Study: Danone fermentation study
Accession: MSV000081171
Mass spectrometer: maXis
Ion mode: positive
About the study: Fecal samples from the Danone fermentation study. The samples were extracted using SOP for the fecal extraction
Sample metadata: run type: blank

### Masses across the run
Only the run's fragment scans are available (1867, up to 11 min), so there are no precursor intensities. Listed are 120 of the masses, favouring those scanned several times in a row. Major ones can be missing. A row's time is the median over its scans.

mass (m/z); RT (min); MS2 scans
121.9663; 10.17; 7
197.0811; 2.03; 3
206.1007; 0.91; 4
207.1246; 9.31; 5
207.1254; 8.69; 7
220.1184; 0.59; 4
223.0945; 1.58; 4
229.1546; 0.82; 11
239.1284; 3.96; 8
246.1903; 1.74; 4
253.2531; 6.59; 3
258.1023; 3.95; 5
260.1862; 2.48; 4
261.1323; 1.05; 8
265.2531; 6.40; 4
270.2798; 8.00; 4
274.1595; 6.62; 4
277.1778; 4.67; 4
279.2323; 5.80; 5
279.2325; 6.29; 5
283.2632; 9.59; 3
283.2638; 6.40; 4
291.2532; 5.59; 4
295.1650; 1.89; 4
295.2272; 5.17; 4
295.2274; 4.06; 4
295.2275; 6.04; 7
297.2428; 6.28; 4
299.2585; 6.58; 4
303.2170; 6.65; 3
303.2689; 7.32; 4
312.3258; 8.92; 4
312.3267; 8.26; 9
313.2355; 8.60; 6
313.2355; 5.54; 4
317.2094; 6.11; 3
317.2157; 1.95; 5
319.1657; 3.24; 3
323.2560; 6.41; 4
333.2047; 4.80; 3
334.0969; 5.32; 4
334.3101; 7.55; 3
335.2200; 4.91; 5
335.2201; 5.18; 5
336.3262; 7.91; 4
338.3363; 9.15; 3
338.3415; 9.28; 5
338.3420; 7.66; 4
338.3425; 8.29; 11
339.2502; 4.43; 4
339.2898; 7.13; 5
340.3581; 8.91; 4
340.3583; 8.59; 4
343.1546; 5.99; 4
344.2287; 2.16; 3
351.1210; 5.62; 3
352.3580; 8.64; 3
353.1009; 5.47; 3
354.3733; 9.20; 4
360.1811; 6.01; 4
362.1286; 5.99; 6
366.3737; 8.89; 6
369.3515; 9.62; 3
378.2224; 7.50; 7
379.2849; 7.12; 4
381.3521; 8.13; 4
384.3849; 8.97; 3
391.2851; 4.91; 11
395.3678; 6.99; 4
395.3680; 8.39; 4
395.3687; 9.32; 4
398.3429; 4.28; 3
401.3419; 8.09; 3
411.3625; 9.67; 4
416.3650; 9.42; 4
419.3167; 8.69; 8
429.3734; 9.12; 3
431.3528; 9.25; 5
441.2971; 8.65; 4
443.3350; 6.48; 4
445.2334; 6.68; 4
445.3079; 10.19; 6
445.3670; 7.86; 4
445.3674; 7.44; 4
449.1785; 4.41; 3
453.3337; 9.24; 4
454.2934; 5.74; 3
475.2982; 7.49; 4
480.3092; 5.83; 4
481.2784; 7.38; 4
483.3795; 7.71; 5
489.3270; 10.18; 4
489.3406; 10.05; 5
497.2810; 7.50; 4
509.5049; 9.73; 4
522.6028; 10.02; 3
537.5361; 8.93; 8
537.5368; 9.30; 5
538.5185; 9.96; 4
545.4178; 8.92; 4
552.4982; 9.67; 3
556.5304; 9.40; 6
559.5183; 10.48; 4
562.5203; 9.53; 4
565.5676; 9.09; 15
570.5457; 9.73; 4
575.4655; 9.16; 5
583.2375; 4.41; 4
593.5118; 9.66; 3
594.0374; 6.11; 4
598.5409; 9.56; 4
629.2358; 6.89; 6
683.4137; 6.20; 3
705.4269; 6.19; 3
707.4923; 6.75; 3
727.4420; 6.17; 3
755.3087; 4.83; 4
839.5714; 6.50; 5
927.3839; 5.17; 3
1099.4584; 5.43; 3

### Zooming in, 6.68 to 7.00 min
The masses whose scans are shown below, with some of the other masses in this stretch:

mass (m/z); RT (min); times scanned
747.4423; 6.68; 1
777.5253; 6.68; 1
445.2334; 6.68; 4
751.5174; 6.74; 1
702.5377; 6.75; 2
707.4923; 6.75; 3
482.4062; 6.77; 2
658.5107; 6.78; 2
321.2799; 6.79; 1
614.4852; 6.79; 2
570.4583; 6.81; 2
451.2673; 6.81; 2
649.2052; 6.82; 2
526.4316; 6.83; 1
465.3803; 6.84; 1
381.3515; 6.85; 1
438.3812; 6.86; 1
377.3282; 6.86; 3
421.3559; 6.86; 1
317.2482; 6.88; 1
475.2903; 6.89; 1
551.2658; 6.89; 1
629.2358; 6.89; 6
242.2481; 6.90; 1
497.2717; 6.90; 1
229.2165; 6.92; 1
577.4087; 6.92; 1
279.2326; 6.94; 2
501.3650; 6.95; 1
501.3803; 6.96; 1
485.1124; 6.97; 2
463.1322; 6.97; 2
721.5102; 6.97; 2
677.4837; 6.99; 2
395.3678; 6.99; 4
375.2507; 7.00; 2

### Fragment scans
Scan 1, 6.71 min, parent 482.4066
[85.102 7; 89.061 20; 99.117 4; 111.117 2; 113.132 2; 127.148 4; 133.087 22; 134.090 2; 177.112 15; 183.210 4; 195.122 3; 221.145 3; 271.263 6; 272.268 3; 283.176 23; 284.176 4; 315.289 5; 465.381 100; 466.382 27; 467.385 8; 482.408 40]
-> C25H56NO7+; most likely C25H52O7 as [M+NH4]+. No structure assigned. Confidence 0.90. Class: Organooxygen compounds.
Peaks:
- 482.408: C25H56NO7+ precursor
- 465.381: C25H53O7+ (NH3 lost)
- 283.176: C12H27O7+
- 99.117: C7H15+
- 85.102: C6H13+
Candidates for C25H52O7 [M+NH4]+, with the chance of each:
- CCCCCCCCCCCCCOCCOCCOCCOCCOCCOCCO: 0.33
- CC(C)CCCCCCCCCCOCCOCCOCCOCCOCCOCCO: 0.15
- something else: 0.52

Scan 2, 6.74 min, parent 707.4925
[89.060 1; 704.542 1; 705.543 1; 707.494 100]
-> Ion formula C35H72NaO12+; adduct and structure open. Another ion of the same compound would help confirm this.

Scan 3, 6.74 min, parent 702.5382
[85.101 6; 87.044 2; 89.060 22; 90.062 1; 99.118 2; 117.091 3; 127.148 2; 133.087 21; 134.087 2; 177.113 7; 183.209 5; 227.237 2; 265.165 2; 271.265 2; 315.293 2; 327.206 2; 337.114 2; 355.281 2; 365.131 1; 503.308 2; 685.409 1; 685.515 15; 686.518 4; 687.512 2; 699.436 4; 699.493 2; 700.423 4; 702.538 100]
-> [M+NH4]+ of C35H72O12; a weak lead is CCCCCCCCCCCCCOCCOCCOCCOCCOCCOCCOCCOCCOCCOCCOCCO or something close to it. Confidence 0.51. Class: Organooxygen compounds.
Peaks:
- 702.538: C35H76NO12+ precursor
- 685.515: C35H73O12+ (NH3 lost)
- 503.308: C22H47O12+
- 271.265: C17H35O2+
- 265.165: C12H25O6+
- 227.237: C15H31O+
- 177.113: C8H17O4+
- 133.087: C6H13O3+
- 127.148: C9H19+
- 117.091: C6H13O2+
- 99.118: C7H15+
- 89.060: C4H9O2+
- 87.044: C4H7O2+
- 85.101: C6H13+
Candidates for C35H72O12 [M+NH4]+, with the chance of each:
- CCCCCCCCCCCCCOCCOCCOCCOCCOCCOCCOCCOCCOCCOCCOCCO: 0.41
- CC(C)CCCCCCCCCCOCCOCCOCCOCCOCCOCCOCCOCCOCCOCCOCCO: 0.07
- something else: 0.52

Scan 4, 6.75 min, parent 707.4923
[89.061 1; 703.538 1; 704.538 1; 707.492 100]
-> Elutes with scan 3, and the two masses fit one molecule, C35H72O12, as [M+NH4]+ there and [M+Na]+ here. The ion is then C35H72NaO12+.

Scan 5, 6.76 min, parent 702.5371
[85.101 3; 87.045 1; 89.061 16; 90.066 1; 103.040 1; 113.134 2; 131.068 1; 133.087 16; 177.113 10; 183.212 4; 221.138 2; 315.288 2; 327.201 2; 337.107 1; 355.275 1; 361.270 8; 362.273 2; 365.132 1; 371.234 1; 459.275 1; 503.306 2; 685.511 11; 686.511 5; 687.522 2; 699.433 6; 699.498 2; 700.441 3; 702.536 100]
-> Ion formula C35H76NO12+; adduct and structure open. Confidence 0.98. Class: Organooxygen compounds.
Peaks:
- 702.536: C35H76NO12+ precursor
- 686.511: C34H72NO12+ (CH4 lost)
- 685.511: C35H73O12+ (NH3 lost)
- 503.306: C22H47O12+
- 183.212: C13H27+
- 177.113: C8H17O4+
- 133.087: C6H13O3+
- 113.134: C8H17+
- 103.040: C4H7O3+
- 89.061: C4H9O2+
- 87.045: C4H7O2+
- 85.101: C6H13+

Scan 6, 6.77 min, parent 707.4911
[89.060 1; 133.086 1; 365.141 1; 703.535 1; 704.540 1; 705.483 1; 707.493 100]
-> Elutes with scan 3, and together they fit one molecule, C35H72O12, as [M+NH4]+ there and [M+Na]+ here. That would make the ion C35H72NaO12+.

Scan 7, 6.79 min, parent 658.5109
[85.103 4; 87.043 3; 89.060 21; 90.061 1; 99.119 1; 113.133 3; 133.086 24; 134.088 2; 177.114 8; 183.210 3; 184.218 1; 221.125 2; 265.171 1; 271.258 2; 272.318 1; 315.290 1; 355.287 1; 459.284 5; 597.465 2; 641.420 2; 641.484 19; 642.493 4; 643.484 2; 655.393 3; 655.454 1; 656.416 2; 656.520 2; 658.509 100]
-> By mass alone: 113.133 C8H17+, 89.060 C4H9O2+. Possible markers: 89.060 (polyethylene glycol unit).

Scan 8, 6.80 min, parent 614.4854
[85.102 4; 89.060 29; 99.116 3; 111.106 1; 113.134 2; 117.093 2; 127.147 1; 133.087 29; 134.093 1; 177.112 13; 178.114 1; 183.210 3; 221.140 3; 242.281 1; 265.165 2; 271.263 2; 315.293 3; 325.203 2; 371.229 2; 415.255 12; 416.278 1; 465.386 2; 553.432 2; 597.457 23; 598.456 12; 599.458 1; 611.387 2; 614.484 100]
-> Ion formula C31H68NO10+; adduct and structure open. Confidence 0.98. Class: Organooxygen compounds.
Peaks:
- 614.484: C31H68NO10+ precursor
- 598.456: C30H64NO10+ (CH4 lost)
- 597.457: C31H65O10+ (NH3 lost)
- 553.432: C29H61O9+ (C2H7NO lost)
- 415.255: C18H39O10+
- 371.229: C16H35O9+
- 325.203: C18H29O5+
- 265.165: C12H25O6+
- 221.140: C10H21O5+
- 177.112: C8H17O4+
- 133.087: C6H13O3+
- 113.134: C8H17+
- 89.060: C4H9O2+
- 85.102: C6H13+

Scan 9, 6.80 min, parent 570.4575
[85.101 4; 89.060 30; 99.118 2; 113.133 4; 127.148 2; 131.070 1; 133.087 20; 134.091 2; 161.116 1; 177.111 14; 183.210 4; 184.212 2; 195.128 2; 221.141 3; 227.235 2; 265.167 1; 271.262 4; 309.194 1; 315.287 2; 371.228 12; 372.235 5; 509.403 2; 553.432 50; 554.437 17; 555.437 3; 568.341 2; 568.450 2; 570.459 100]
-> C29H64NO9+; most likely C29H60O9 as [M+NH4]+. No structure assigned. Confidence 0.96. Class: Organooxygen compounds.
Peaks:
- 570.459: C29H64NO9+ precursor
- 553.432: C29H61O9+ (NH3 lost)
- 371.228: C16H35O9+
- 133.087: C6H13O3+
- 127.148: C9H19+
- 113.133: C8H17+
- 99.118: C7H15+
- 89.060: C4H9O2+
- 85.101: C6H13+
Candidates for C29H60O9 [M+NH4]+, with the chance of each:
- CCCCCCCCCCCCCOCCOCCOCCOCCOCCOCCOCCOCCO: 0.33
- CC(C)CCCCCCCCCCOCCOCCOCCOCCOCCOCCOCCOCCO: 0.07
- something else: 0.60

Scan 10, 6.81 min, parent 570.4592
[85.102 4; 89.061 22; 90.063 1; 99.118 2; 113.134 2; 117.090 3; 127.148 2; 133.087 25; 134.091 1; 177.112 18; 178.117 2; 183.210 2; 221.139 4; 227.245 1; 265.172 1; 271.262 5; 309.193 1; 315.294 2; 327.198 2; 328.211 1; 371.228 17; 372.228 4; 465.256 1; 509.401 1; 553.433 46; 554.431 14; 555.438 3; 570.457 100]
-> Ion formula C29H64NO9+; adduct and structure open. Confidence 0.97. Class: Organooxygen compounds.
Peaks:
- 570.457: C29H64NO9+ precursor
- 554.431: C28H60NO9+ (CH4 lost)
- 553.433: C29H61O9+ (NH3 lost)
- 371.228: C16H35O9+
- 221.139: C10H21O5+
- 177.112: C8H17O4+
- 133.087: C6H13O3+
- 127.148: C9H19+
- 89.061: C4H9O2+
- 85.102: C6H13+

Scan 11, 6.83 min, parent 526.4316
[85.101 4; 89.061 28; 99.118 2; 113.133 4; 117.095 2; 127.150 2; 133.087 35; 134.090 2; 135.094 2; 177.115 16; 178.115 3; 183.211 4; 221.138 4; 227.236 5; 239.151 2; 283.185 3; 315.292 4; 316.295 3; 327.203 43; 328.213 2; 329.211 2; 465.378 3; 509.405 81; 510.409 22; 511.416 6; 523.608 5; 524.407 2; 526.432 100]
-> C27H60NO8+; most likely C27H56O8 as [M+NH4]+. No structure assigned. Confidence 0.91. Class: Organooxygen compounds.
Peaks:
- 526.432: C27H60NO8+ precursor
- 509.405: C27H57O8+ (NH3 lost)
- 327.203: C14H31O8+
- 183.211: C13H27+
- 177.115: C11H15NO+•
- 113.133: C8H17+
- 85.101: C6H13+
Candidates for C27H56O8 [M+NH4]+, with the chance of each:
- CCCCCCCCCCCCCOCCOCCOCCOCCOCCOCCOCCO: 0.23
- CC(C)CCCCCCCCCCOCCOCCOCCOCCOCCOCCOCCO: 0.16
- something else: 0.61

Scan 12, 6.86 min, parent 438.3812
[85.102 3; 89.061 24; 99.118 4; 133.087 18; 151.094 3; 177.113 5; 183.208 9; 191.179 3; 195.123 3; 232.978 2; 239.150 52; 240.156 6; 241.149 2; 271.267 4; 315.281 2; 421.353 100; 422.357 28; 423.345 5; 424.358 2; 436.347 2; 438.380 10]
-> C23H52NO6+; most likely C23H48O6 as [M+NH4]+. No structure assigned. Confidence 0.96. Class: Organooxygen compounds.
Peaks:
- 438.380: C23H52NO6+ precursor
- 421.353: C23H49O6+ (NH3 lost)
- 239.150: C10H23O6+
Candidates for C23H48O6 [M+NH4]+, with the chance of each:
- 2-[2-[2-[2-(2-tridecoxyethoxy)ethoxy]ethoxy]ethoxy]ethanol, CCCCCCCCCCCCCOCCOCCOCCOCCOCCO: 0.37
- CCCCCCCCCCC(C)COCCOCCOCCOCCOCCO (in silico): 0.03
- something else: 0.60

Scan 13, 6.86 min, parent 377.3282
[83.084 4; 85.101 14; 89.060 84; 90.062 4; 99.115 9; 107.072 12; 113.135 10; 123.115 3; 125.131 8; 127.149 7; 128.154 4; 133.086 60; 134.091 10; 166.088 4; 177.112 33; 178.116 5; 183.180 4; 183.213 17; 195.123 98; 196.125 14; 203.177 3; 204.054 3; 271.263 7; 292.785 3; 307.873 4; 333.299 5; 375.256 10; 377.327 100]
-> C21H45O5+; most likely C21H44O5 as [M+H]+. No structure assigned. Confidence 0.96. Class: Organooxygen compounds.
Peaks:
- 377.327: C21H45O5+ precursor
- 271.263: C17H35O2+
- 195.123: C8H19O5+
- 127.149: C9H19+
- 107.072: C4H11O3+
- 85.101: C6H13+
Candidates for C21H44O5 [M+H]+, with the chance of each:
- 2-[2-[2-(2-tridecoxyethoxy)ethoxy]ethoxy]ethanol, CCCCCCCCCCCCCOCCOCCOCCOCCO: 0.43
- 2-[2-[2-[2-(11-methyldodecoxy)ethoxy]ethoxy]ethoxy]ethanol, CC(C)CCCCCCCCCCOCCOCCOCCOCCO: 0.05
- something else: 0.52

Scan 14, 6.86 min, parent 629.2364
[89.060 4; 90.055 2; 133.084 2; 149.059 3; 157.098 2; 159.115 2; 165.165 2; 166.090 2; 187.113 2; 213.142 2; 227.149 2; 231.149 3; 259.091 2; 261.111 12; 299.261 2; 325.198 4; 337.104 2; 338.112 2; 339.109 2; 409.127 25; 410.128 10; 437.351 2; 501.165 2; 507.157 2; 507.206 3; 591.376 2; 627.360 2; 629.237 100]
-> By mass alone: 165.165 C12H21+, 157.098 C7H13N2O2+, 90.055 C3H8NO2+, 89.060 C4H9O2+.

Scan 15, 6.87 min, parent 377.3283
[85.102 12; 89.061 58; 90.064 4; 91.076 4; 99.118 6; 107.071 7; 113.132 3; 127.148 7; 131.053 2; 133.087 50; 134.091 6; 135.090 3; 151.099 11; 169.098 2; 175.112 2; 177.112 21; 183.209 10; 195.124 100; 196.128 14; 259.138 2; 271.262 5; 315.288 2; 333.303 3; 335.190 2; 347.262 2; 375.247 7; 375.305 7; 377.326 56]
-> C21H45O5+; most likely C21H44O5 as [M+H]+. No structure assigned. Confidence 0.96. Class: Organooxygen compounds.
Peaks:
- 377.326: C21H45O5+ precursor
- 195.124: C8H19O5+
- 127.148: C9H19+
- 107.071: C4H11O3+
- 99.118: C7H15+
- 91.076: C4H11O2+
- 85.102: C6H13+
Candidates for C21H44O5 [M+H]+, with the chance of each:
- 2-[2-[2-(2-tridecoxyethoxy)ethoxy]ethoxy]ethanol, CCCCCCCCCCCCCOCCOCCOCCOCCO: 0.43
- 2-[2-[2-[2-(11-methyldodecoxy)ethoxy]ethoxy]ethoxy]ethanol, CC(C)CCCCCCCCCCOCCOCCOCCOCCO: 0.05
- something else: 0.52

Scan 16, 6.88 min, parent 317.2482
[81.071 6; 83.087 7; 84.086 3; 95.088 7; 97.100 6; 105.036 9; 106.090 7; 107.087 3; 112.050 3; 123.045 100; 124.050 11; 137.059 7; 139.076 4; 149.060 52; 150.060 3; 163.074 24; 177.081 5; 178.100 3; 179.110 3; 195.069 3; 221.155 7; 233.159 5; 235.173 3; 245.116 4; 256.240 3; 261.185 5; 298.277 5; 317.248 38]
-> Best ion formula, uncertain: C21H33O2+. The call may need more than this one scan. Confidence 0.59.
Peaks:
- 317.248: C21H33O2+ precursor
- 261.185: C17H25O2+ (C4H8 lost)
- 221.155: C14H21O2+ (C7H12 lost)
- 149.060: C9H9O2+
- 123.045: C7H7O2+

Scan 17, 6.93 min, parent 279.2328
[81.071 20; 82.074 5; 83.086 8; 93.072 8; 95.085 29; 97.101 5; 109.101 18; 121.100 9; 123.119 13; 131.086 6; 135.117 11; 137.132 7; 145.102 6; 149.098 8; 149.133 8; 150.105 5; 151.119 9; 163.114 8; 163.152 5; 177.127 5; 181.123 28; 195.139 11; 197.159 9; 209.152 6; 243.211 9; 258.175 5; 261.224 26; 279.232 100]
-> Ion formula C18H31O2+; adduct and structure open. Confidence 1.00.
Peaks:
- 279.232: C18H31O2+ precursor
- 261.224: C18H29O+ (H2O lost)
- 243.211: C18H27+ (2 H2O lost)
- 195.139: C12H19O2+ (C6H12 lost)
- 181.123: C11H17O2+ (C7H14 lost)
- 150.105: C10H14O+•
- 149.133: C11H17+
- 149.098: C10H13O+
- 145.102: C11H13+
- 135.117: C10H15+
- 131.086: C10H11+
- 109.101: C8H13+
- 97.101: C7H13+
- 95.085: C7H11+
- 83.086: C6H11+
- 81.071: C6H9+

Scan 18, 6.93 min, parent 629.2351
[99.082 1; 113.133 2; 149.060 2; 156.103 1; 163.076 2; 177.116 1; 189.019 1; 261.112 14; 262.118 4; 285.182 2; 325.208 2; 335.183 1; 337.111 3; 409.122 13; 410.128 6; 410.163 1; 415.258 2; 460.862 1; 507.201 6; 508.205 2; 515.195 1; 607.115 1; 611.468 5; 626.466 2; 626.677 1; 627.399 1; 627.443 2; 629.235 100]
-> By mass alone: 156.103 C8H14NO2+, 113.133 C8H17+.

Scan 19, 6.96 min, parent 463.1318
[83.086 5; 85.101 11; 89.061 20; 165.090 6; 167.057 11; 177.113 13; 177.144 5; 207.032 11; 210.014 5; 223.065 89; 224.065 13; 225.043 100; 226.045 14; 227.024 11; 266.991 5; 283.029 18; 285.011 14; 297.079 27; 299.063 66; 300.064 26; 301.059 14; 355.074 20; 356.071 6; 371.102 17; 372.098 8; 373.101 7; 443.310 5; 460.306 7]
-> Likely siloxane background ion. Confidence 0.92.

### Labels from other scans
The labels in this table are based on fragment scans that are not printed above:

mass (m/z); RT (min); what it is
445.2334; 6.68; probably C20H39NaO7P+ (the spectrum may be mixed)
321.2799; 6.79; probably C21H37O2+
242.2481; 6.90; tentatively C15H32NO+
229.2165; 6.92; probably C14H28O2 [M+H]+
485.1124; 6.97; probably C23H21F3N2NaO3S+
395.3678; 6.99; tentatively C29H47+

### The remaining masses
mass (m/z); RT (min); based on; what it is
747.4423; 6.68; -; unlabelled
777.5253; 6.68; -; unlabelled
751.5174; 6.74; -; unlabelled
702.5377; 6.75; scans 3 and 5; tentatively CCCCCCCCCCCCCOCCOCCOCCOCCOCCOCCOCCOCCOCCOCCOCCO or an isomer, C35H72O12 [M+NH4]+, usually a lab contaminant
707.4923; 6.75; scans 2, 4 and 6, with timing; probably [M+Na]+ of the molecule that gives 702.5377 (C35H72O12), usually a lab contaminant
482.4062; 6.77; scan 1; probably C25H52O7 [M+NH4]+, in a PEG-type series, so probably a contaminant
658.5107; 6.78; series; probably a PEG-type polymer or detergent, one of a series 44.026 Da apart in neutral mass
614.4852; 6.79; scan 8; C31H68NO10+, in a PEG-type series, so probably a contaminant
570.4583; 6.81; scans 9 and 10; probably C29H60O9 [M+NH4]+, in a PEG-type series, so probably a contaminant
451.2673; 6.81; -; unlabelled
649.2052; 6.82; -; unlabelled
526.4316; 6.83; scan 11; probably C27H56O8 [M+NH4]+, in a PEG-type series, so probably a contaminant
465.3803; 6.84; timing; probably [M+H]+ of the molecule that gives 482.4062 (C25H52O7), in a PEG-type series, so probably a contaminant
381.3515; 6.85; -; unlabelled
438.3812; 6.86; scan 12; probably C23H48O6 [M+NH4]+, in a PEG-type series, so probably a contaminant
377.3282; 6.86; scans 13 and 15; probably C21H44O5 [M+H]+
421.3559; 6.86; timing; probably [M+H]+ of the molecule that gives 438.3812 (C23H48O6), in a PEG-type series, so probably a contaminant
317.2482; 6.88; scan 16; tentatively C21H33O2+
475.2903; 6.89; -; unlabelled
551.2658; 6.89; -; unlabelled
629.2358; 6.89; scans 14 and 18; unlabelled
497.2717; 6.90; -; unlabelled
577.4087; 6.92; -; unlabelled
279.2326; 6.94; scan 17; C18H31O2+
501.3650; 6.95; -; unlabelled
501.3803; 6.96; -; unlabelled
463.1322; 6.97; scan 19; probably a siloxane background ion
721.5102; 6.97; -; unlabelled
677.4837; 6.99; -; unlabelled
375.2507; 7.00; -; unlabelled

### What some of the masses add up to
- At 6.75 min, 2 masses probably come from one molecule, tentatively CCCCCCCCCCCCCOCCOCCOCCOCCOCCOCCOCCOCCOCCOCCOCCO or an isomer (C35H72O12), usually a lab contaminant: 702.5377 [M+NH4]+ and 707.4923 [M+Na]+.
- At 6.77 min, 2 masses probably come from one molecule, C25H52O7, in a PEG-type series, so probably a contaminant: 482.4062 [M+NH4]+ and 465.3803 [M+H]+.
- At 6.86 min, 2 masses probably come from one molecule, C23H48O6, in a PEG-type series, so probably a contaminant: 438.3812 [M+NH4]+ and 421.3559 [M+H]+.